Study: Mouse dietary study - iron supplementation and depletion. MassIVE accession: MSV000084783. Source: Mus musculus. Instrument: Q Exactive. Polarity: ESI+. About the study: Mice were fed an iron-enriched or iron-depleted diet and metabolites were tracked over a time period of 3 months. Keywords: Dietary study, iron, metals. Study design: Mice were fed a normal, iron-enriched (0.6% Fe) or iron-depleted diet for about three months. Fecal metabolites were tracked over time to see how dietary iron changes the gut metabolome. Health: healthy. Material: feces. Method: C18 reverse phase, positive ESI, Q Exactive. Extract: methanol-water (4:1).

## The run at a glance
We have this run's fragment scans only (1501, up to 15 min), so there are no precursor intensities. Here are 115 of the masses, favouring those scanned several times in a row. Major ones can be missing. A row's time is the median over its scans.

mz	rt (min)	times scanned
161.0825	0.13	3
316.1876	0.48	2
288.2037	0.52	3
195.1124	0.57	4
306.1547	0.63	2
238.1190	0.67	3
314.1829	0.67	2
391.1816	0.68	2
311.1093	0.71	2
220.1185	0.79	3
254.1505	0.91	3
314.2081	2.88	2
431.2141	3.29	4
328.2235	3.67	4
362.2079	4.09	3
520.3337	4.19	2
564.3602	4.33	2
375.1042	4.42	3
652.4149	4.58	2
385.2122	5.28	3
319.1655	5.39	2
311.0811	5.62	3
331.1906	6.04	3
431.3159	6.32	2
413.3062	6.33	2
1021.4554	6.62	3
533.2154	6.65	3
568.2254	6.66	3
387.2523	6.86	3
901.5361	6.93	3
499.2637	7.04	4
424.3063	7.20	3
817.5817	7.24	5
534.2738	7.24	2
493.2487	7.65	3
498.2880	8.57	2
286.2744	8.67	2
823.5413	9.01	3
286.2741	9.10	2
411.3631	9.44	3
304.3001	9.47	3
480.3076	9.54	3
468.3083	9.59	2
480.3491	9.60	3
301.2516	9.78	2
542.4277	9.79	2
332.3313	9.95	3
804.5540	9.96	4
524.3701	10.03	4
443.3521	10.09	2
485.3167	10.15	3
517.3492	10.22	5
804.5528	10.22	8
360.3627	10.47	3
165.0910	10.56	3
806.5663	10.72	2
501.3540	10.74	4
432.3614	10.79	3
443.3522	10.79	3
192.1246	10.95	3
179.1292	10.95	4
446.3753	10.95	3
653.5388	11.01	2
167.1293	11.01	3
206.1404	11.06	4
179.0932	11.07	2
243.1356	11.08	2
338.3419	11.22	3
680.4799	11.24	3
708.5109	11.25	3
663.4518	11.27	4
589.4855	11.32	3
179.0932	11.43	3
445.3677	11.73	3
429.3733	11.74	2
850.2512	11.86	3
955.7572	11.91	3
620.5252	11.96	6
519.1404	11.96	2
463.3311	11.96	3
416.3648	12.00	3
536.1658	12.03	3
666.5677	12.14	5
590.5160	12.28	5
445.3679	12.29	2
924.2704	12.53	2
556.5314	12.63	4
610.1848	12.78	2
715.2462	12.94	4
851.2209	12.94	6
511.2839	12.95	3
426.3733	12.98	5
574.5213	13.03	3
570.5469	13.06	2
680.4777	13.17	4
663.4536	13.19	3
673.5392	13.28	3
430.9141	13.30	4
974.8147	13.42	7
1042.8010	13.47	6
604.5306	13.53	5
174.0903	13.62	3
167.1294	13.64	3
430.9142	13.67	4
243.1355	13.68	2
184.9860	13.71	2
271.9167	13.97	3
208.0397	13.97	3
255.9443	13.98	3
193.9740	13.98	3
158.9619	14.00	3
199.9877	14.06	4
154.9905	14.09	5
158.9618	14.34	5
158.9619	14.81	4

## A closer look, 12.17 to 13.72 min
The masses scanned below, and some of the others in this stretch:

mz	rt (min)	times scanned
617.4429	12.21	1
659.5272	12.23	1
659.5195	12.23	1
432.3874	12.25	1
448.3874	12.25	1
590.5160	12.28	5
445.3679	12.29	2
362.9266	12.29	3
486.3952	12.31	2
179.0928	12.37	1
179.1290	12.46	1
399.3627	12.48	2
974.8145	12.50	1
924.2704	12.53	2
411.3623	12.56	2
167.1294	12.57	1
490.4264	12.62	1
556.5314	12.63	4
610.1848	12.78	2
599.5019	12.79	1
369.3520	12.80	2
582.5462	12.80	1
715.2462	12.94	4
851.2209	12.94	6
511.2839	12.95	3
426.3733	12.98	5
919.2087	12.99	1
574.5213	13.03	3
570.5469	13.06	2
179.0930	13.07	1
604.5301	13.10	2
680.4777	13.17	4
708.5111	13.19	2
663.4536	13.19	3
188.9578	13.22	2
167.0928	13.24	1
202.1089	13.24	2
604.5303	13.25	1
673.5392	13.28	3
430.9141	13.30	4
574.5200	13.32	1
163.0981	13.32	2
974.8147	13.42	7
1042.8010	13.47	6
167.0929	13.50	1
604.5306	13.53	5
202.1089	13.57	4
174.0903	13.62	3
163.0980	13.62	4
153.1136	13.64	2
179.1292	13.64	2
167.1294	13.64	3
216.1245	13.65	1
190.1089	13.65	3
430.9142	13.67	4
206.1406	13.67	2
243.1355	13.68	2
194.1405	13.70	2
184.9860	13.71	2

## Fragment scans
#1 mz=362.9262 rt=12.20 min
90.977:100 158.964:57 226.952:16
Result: Reads as salt cluster ion.

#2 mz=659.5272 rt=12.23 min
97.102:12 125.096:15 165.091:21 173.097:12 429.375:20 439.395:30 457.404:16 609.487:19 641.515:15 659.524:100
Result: Fragments with one fitting formula: 125.096 C8H13O+, 97.102 C7H13+. Ranked ion formulas (unconfirmed): C41H71O6+, score 0.82. Top candidate: [M+H]+ of C41H70O6. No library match.

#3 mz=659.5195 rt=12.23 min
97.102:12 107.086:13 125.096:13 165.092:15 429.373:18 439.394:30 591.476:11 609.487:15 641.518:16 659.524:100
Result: Fragments with one fitting formula: 125.096 C8H13O+, 107.086 C8H11+, 97.102 C7H13+. No formula scored well. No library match.

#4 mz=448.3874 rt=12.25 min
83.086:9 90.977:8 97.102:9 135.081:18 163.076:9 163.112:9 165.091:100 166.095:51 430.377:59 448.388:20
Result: Mass differences fit H2O to 430.377. Fragments with one fitting formula: 163.112 C11H15O+, 135.081 C9H11O+, 97.102 C7H13+, 83.086 C6H11+. No formula scored well. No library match.

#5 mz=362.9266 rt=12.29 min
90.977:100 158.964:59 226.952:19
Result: Reads as salt cluster ion.

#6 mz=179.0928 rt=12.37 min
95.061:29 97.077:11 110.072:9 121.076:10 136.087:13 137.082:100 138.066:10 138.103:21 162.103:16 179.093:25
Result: Mass differences fit C2H2O to 137.082, HNCO to 136.087. C8H11N4O+; most likely C8H10N4O as [M+H]+. No structure assigned.

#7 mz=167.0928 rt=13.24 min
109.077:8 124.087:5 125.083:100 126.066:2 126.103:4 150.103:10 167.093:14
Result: C7H11N4O+; most likely C7H10N4O as [M+H]+. No structure assigned. Class: Organonitrogen compounds.
Ranked candidates for C7H10N4O [M+H]+:
6% CC(=O)Nc1nc(C)nc(C)n1 (in silico)
5% CC(=O)Nc1nnc(C)c(C)n1 (in silico)
4% N-[6-(methylamino)pyrimidin-4-yl]acetamide, CNc1cc(NC(C)=O)ncn1
85% other

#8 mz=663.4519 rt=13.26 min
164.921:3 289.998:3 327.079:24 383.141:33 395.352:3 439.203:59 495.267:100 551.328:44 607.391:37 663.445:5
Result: [M+H]+ of Tris(2,4-di-tert-butylphenyl)phosphate (C42H63O4P); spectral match. CC(C)(C)c1ccc(OP(=O)(Oc2ccc(C(C)(C)C)cc2C(C)(C)C)Oc2ccc(C(C)(C)C)cc2C(C)(C)C)c(C(C)(C)C)c1. Compound class: Organic acids and derivatives / Organic phosphoric acids and derivatives.

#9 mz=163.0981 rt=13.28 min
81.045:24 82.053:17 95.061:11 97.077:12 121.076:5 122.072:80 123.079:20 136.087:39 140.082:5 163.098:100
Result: Composition C8H11N4+; not identified further.

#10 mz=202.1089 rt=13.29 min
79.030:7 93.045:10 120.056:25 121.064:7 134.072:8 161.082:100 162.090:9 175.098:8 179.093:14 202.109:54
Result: Composition C10H12N5+; not identified further.

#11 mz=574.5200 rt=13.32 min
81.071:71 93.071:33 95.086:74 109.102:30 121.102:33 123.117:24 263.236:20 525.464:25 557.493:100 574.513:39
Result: Tentative composition C37H68NO3+.

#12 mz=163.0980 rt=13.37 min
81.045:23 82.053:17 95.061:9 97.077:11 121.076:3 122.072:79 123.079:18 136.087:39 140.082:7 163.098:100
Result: Composition C8H11N4+; not identified further.

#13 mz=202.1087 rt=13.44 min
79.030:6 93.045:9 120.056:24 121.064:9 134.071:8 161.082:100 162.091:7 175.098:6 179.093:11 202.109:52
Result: Composition C10H12N5+; not identified further.

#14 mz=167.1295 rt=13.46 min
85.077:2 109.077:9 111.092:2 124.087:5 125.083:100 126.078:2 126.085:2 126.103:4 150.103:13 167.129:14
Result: C8H15N4+; most likely C8H14N4 as [M+H]+. No structure assigned.

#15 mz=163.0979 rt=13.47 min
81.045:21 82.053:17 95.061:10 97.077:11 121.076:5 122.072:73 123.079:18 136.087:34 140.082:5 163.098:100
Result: Composition C8H11N4+; not identified further.

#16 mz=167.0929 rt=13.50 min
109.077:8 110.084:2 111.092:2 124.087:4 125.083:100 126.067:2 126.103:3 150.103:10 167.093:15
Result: C7H11N4O+; most likely C7H10N4O as [M+H]+. No structure assigned. Class: Organonitrogen compounds.
Ranked candidates for C7H10N4O [M+H]+:
6% CC(=O)Nc1nc(C)nc(C)n1 (in silico)
5% CC(=O)Nc1nnc(C)c(C)n1 (in silico)
4% N-[6-(methylamino)pyrimidin-4-yl]acetamide, CNc1cc(NC(C)=O)ncn1
85% other

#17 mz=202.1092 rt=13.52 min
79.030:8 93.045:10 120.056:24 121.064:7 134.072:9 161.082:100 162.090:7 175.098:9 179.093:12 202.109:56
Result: Composition C10H12N5+; not identified further.

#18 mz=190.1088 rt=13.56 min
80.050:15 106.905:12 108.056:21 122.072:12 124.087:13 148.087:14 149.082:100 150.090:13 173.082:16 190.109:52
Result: Composition C9H12N5+; not identified further.

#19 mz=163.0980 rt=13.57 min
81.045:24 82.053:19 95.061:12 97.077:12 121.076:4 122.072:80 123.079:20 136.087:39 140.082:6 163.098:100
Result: Composition C8H11N4+; not identified further.

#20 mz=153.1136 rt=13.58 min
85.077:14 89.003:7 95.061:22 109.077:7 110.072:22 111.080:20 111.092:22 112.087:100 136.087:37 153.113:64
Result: Composition C7H13N4+; not identified further.

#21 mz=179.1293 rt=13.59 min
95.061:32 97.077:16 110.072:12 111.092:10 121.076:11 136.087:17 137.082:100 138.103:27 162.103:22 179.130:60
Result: Composition C9H15N4+; not identified further.

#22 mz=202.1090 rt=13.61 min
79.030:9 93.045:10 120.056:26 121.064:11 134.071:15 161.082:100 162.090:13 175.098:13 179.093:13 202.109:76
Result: Composition C10H12N5+; not identified further.

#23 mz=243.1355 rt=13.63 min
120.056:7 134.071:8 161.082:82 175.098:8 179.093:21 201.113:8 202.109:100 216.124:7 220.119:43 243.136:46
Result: Composition C12H15N6+; not identified further. Another ion of the same compound would help confirm this.

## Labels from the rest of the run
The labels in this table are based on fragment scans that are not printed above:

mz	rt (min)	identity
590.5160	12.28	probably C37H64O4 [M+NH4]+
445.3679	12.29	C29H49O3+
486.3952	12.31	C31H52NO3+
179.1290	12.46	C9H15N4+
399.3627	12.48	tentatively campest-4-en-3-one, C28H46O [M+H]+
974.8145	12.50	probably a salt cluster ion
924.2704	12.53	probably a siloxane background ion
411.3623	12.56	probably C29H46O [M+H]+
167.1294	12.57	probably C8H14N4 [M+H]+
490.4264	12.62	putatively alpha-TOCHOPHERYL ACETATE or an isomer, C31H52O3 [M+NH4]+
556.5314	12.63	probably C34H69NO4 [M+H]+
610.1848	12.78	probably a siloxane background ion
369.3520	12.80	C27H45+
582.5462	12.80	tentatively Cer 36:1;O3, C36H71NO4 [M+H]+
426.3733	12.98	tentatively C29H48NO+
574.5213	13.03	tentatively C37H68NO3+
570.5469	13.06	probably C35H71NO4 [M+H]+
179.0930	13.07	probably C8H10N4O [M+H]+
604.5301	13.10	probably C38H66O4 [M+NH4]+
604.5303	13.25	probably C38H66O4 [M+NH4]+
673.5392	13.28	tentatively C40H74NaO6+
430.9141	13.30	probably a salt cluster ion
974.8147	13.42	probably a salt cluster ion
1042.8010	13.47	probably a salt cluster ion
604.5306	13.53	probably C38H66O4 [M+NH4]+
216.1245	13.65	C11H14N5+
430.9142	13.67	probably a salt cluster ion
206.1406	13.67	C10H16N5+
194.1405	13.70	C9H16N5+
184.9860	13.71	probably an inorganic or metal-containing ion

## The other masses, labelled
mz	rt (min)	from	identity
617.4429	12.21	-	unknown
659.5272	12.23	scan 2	unknown
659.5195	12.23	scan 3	unknown
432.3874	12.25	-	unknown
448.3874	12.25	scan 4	unknown
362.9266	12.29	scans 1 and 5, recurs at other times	probably a salt cluster ion (perhaps background, or a peak's tail)
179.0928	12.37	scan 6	probably C8H10N4O [M+H]+
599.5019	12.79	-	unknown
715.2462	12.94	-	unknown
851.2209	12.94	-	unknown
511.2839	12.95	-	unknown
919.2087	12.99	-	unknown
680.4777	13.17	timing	probably [M+NH4]+ of the molecule that gives 663.4536 (putatively Tris(2,4-di-tert-butylphenyl)phosphate), usually a lab contaminant
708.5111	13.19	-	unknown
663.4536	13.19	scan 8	putatively Tris(2,4-di-tert-butylphenyl)phosphate, C42H63O4P [M+H]+, usually a lab contaminant
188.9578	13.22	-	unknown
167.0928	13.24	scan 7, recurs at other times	probably C7H10N4O [M+H]+ (perhaps background, or a peak's tail)
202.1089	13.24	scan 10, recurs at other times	C10H12N5+ (perhaps background, or a peak's tail)
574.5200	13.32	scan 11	tentatively C37H68NO3+
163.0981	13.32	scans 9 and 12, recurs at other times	C8H11N4+ (perhaps background, or a peak's tail)
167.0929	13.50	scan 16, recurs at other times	probably C7H10N4O [M+H]+ (perhaps background, or a peak's tail)
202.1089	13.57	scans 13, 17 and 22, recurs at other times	C10H12N5+ (perhaps background, or a peak's tail)
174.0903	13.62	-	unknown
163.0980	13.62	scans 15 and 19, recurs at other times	C8H11N4+ (perhaps background, or a peak's tail)
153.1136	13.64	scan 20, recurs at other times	C7H13N4+ (perhaps background, or a peak's tail)
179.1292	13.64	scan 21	C9H15N4+
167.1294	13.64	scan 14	probably C8H14N4 [M+H]+
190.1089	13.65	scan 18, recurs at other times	C9H12N5+ (perhaps background, or a peak's tail)
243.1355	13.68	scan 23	probably C12H15N6+

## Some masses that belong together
- At 13.19 min, 2 masses probably come from one molecule, putatively Tris(2,4-di-tert-butylphenyl)phosphate (C42H63O4P), usually a lab contaminant: 663.4536 [M+H]+ and 680.4777 [M+NH4]+.